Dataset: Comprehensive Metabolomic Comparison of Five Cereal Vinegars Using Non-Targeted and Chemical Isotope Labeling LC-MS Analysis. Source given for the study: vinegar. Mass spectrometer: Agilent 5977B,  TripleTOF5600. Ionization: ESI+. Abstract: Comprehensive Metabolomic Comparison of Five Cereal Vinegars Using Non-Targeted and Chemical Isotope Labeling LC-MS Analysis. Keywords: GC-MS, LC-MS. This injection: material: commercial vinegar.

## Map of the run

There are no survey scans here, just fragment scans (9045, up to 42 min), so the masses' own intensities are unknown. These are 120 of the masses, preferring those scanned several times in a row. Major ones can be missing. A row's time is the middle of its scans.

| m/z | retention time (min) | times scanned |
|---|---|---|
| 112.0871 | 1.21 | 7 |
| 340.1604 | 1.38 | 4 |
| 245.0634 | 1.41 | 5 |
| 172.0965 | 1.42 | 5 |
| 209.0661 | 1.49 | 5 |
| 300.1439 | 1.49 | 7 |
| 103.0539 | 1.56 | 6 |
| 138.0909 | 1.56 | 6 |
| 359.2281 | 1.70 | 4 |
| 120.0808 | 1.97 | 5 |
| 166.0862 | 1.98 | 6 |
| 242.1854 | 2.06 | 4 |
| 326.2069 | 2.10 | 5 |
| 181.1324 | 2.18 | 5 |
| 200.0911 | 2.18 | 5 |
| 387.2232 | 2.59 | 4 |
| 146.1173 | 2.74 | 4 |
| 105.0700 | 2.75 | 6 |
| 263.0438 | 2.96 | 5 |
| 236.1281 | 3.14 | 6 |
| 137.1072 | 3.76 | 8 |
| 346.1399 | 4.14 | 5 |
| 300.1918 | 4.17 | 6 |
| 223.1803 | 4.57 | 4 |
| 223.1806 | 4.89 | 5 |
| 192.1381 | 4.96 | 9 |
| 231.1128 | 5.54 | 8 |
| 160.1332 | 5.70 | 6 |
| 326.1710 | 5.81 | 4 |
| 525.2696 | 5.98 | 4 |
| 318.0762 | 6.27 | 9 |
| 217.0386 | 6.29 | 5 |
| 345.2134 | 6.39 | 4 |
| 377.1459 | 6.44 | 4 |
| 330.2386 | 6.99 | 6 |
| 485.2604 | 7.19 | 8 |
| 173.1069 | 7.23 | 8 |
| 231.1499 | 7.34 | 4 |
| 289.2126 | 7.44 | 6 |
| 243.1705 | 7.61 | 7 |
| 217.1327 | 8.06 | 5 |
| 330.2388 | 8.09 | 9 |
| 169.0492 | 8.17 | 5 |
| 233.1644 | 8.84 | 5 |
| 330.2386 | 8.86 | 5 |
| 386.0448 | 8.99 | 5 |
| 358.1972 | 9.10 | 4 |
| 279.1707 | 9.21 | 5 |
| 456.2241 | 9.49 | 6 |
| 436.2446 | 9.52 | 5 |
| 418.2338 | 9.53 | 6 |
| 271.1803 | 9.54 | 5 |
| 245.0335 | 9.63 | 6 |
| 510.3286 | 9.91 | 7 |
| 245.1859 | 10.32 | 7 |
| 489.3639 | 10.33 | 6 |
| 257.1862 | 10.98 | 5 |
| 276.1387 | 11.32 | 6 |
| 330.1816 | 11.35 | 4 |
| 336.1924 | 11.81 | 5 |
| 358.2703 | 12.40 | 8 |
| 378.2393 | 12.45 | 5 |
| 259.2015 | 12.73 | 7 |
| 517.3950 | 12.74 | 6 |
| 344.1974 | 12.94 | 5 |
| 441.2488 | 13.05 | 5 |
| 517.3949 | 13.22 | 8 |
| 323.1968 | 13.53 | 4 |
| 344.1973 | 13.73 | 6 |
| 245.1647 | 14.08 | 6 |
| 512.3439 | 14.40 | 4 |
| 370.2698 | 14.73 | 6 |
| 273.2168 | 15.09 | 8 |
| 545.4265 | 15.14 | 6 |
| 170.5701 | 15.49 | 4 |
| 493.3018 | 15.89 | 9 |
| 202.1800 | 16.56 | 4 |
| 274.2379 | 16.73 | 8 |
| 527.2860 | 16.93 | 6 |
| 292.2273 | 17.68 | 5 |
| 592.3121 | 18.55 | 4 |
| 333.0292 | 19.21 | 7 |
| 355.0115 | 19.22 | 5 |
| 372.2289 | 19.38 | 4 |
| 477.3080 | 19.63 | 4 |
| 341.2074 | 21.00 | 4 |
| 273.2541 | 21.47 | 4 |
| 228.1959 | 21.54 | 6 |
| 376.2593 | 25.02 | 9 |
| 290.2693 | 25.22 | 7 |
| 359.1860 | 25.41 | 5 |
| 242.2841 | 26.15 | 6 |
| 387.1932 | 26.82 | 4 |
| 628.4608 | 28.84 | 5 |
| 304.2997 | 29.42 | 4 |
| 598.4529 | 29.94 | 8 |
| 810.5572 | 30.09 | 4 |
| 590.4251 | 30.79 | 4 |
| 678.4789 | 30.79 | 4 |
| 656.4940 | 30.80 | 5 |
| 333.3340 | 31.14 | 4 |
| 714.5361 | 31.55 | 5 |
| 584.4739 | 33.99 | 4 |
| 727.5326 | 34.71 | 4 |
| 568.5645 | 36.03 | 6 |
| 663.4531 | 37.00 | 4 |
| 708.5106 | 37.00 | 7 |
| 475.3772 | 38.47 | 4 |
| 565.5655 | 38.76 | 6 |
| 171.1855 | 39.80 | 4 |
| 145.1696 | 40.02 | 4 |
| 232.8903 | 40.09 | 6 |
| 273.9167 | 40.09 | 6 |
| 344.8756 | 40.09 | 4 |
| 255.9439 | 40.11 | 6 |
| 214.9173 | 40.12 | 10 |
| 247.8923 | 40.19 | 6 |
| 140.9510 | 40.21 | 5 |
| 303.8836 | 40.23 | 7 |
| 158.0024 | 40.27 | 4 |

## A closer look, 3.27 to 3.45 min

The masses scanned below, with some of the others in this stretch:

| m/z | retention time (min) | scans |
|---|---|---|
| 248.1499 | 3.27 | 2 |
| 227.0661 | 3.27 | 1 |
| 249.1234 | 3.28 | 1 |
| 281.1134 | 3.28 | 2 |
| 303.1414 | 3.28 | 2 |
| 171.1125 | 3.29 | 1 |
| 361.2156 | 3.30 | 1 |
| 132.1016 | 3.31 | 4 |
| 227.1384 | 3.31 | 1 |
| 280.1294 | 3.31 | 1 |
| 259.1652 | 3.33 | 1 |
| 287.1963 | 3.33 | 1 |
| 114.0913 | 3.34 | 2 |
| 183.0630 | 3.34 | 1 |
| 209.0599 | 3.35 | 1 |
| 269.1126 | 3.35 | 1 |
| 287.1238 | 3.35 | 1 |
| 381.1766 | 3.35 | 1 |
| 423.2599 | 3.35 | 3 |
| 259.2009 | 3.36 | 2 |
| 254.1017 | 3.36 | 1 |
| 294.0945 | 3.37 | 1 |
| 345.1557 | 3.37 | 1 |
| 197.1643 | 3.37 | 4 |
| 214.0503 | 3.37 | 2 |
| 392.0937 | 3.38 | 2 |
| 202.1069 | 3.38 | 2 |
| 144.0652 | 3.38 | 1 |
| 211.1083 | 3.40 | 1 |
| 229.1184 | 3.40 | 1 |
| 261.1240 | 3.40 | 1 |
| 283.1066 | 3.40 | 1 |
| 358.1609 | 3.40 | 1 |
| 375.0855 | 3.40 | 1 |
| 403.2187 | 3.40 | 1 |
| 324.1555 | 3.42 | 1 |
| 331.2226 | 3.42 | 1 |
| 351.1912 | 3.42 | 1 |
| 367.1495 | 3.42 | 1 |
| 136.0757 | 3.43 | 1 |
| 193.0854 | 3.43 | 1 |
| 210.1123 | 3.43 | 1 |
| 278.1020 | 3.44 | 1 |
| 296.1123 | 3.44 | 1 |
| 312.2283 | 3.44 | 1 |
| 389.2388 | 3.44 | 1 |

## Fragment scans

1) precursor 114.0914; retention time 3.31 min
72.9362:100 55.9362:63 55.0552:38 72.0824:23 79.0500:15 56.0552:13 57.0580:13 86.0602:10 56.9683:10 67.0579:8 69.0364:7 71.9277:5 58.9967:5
The ion is C6H12NO+. This scan alone may not settle the call. Much of the strong signal is not assigned to this ion.

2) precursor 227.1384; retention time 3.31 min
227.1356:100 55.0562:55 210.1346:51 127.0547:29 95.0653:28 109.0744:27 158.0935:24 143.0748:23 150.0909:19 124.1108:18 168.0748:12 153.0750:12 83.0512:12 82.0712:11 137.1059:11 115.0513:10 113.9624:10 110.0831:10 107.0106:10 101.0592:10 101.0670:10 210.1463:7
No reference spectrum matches. No confident formula.

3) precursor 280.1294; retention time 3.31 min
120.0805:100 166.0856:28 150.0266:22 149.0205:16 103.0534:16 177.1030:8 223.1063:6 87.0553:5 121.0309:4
Fragment formulas: 166.0856 C9H12NO2+, 120.0805 C8H10N+. C13H18N3O4+; most likely C13H17N3O4 as [M+H]+. No structure assigned. Estimated probability 0.95.
Chance of each structure for C13H17N3O4 [M+H]+:
Gly-Phe-Gly, NCC(=O)NC(Cc1ccccc1)C(=O)NCC(=O)O (0.26)
none of these (0.74)

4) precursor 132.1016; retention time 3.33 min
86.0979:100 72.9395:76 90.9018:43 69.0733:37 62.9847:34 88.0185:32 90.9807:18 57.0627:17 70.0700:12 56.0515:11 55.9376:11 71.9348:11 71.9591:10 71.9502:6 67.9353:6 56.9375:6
The ion is C6H14NO2+. Much of the strong signal is not assigned to this ion.

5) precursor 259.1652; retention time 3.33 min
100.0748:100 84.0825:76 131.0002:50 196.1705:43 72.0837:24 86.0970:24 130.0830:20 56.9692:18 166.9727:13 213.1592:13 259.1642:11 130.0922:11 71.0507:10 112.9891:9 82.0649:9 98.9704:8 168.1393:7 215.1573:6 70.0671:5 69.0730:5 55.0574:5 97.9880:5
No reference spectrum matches. No confident formula. Precursor loses CH2O2 to 213.1592. By mass alone: 168.1393 C10H18NO+, 86.0970 C5H12N+, 82.0649 C5H8N+.

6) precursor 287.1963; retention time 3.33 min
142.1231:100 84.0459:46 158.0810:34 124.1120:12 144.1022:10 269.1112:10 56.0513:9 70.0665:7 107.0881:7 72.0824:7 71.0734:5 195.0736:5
Fragment formulas: 158.0810 C7H12NO3+, 142.1231 C8H16NO+, 124.1120 C8H14N+. Tentative composition C14H27N2O4+. Estimated probability 0.64.

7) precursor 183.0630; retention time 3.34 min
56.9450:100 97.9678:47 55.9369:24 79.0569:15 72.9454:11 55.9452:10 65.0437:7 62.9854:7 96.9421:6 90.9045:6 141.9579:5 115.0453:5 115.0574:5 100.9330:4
Tentative composition C7H12NaO4+. This spectrum alone may not be enough to confirm it. Much of the strong signal is not assigned to this ion.

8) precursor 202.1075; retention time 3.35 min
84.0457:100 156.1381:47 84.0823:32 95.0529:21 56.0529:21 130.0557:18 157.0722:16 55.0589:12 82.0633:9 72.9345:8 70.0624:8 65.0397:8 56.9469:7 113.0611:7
C9H16NO4+; most likely C9H15NO4 as [M+H]+. No structure assigned. Much of the strong signal is not assigned to this ion.

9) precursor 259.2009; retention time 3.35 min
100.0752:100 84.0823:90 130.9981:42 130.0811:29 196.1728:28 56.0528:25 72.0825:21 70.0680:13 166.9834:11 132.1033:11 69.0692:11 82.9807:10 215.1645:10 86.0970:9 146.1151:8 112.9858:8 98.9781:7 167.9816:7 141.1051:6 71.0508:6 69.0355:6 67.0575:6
Fragments: 132.1033 C6H14NO2+, 100.0752 C5H10NO+. Tentative composition C13H27N2O3+. Much of the strong signal is not assigned to this ion.

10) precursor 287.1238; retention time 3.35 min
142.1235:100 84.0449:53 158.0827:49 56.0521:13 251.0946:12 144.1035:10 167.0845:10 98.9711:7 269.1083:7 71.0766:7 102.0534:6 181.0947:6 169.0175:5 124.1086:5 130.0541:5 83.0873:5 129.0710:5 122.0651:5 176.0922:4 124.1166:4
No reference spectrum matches. No confident formula. Precursor loses C5H7NO3 to 158.0827, C8H13NO5 to 84.0449. By mass alone: 142.1235 C8H16NO+, 84.0449 C4H6NO+.

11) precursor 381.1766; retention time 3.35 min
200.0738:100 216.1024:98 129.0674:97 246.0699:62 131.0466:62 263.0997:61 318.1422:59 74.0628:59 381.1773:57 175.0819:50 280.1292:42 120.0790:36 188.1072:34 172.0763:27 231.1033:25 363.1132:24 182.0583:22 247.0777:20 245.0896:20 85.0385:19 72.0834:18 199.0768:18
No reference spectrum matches. No confident formula.

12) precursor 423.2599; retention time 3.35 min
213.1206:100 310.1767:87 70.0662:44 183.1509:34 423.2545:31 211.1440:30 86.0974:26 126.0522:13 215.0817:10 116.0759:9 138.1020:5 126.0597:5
C21H35N4O5+; most likely C21H34N4O5 as [M+H]+. No structure assigned. Estimated probability 0.96.
Chance of each structure for C21H34N4O5 [M+H]+:
CC(C)CC(N)C(=O)N1CCCC1C(=O)N1CCCC1C(=O)N1CCCC1C(=O)O (in silico) (0.12)
CCC(C)C(N)C(=O)N1CCCC1C(=O)N1CCCC1C(=O)N1CCCC1C(=O)O (in silico) (0.09)
none of these (0.79)

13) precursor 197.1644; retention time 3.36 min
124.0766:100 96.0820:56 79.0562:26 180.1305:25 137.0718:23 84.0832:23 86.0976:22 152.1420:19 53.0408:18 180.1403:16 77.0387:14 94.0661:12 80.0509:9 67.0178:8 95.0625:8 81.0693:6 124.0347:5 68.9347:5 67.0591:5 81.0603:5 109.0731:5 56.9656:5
Tentative composition C11H21N2O+. This spectrum alone may not be enough to confirm it. Estimated probability 0.80.

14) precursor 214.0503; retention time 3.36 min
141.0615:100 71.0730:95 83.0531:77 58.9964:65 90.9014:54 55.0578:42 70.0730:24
Tentatively N-Acetyl-dl-penicillamine, CC(=O)NC(C(=O)O)C(C)(C)S (C7H13NO3S, [M+Na]+).

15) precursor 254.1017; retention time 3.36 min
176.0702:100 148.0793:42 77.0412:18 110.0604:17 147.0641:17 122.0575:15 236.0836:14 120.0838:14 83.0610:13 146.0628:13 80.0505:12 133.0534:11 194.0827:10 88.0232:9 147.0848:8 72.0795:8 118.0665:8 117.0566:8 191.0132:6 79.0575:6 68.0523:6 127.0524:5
Fragment formulas: 176.0702 C10H10NO2+, 110.0604 C6H8NO+. C12H16NO5+; most likely C12H15NO5 as [M+H]+. No structure assigned. Estimated probability 0.80.

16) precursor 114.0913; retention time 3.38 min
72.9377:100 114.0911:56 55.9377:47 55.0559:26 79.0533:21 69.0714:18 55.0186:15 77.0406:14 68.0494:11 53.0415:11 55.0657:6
The ion is C6H12NO+. This scan alone may not settle the call. Much of the strong signal is not assigned to this ion.

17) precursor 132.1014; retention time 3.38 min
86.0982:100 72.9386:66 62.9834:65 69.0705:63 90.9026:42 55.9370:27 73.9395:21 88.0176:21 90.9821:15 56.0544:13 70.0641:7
Fragments: 70.0641 C4H8N+, 69.0705 C5H9+. The ion is C6H14NO2+. Much of the strong signal is not assigned to this ion.

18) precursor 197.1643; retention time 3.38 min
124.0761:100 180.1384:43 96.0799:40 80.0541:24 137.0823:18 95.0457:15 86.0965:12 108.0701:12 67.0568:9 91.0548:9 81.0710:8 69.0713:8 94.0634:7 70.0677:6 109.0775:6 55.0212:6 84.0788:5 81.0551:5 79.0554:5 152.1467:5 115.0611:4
Tentative composition C11H21N2O+. This spectrum alone may not be enough to confirm it. Estimated probability 0.80.

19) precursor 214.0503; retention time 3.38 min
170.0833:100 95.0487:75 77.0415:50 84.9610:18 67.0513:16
The ion is C7H13NNaO3S+. Estimated probability 0.90. Class: Carboxylic acids and derivatives. This ion alone may not settle the call.

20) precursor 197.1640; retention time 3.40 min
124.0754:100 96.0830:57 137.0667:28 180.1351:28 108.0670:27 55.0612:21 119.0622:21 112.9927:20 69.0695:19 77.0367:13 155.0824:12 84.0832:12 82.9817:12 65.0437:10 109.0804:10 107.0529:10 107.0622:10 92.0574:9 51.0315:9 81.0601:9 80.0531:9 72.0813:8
Fragments: 124.0754 C7H10NO+, 72.0813 C4H10N+, 69.0695 C5H9+. Tentative composition C11H21N2O+. Much of the strong signal is not assigned to this ion.

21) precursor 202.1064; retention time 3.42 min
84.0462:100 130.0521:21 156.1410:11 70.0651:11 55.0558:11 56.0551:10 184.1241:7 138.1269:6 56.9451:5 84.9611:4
Tentative composition C9H16NO4+. This scan alone may not settle the call. Much of the strong signal is not assigned to this ion.

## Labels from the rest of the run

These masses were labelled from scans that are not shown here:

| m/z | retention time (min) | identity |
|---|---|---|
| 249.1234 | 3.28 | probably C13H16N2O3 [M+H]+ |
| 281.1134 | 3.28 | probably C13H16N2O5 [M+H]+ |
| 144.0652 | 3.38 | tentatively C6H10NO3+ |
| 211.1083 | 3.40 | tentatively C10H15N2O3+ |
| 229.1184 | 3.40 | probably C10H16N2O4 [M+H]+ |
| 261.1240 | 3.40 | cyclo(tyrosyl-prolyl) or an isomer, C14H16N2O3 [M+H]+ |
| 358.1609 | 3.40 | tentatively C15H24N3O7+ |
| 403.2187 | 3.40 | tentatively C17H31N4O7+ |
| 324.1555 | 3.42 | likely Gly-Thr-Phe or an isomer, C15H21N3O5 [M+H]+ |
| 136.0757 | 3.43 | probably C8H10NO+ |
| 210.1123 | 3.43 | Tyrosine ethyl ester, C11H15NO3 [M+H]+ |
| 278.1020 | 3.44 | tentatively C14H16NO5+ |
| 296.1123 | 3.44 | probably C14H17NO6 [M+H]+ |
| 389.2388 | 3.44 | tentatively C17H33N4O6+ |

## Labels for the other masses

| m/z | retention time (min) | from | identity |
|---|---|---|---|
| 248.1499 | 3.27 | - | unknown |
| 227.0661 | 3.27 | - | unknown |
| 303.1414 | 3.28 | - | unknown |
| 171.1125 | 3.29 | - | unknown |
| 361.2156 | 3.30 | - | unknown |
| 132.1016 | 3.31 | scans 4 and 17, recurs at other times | probably C6H14NO2+ (the spectrum may be mixed) (perhaps background, or a peak's tail) |
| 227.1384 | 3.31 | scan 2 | unknown |
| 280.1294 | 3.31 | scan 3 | probably C13H17N3O4 [M+H]+ |
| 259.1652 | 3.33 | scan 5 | unknown |
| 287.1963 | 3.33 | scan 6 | tentatively C14H27N2O4+ |
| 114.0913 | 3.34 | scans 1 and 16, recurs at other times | probably C6H12NO+ (the spectrum may be mixed) (perhaps background, or a peak's tail) |
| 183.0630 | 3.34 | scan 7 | tentatively C7H12NaO4+ (the spectrum may be mixed) |
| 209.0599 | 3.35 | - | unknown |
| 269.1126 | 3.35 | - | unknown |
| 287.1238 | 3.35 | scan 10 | unknown |
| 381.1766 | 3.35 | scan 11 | unknown |
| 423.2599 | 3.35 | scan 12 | probably C21H34N4O5 [M+H]+ |
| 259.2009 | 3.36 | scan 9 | tentatively C13H27N2O3+ (the spectrum may be mixed) |
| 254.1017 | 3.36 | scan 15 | probably C12H15NO5 [M+H]+ |
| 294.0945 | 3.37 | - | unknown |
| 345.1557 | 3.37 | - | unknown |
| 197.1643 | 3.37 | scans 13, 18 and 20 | tentatively C11H21N2O+ |
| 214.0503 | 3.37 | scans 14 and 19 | tentatively N-Acetyl-dl-penicillamine, C7H13NO3S [M+Na]+ |
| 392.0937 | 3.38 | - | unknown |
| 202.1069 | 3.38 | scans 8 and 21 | probably C9H15NO4 [M+H]+ (the spectrum may be mixed) |
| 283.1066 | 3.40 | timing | probably [M+Na]+ of the molecule that gives 261.1240 (cyclo(tyrosyl-prolyl) or an isomer) |
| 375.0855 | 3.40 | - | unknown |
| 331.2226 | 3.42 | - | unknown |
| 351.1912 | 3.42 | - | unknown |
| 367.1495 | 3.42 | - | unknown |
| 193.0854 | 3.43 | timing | probably [M+H-NH3]+ of the molecule that gives 210.1123 (Tyrosine ethyl ester) |
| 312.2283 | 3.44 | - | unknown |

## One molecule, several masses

- At 3.40 min, 2 masses probably come from one molecule, cyclo(tyrosyl-prolyl) or an isomer (C14H16N2O3): 261.1240 [M+H]+ and 283.1066 [M+Na]+.
- At 3.43 min, 2 masses probably come from one molecule, Tyrosine ethyl ester (C11H15NO3): 210.1123 [M+H]+ and 193.0854 [M+H-NH3]+.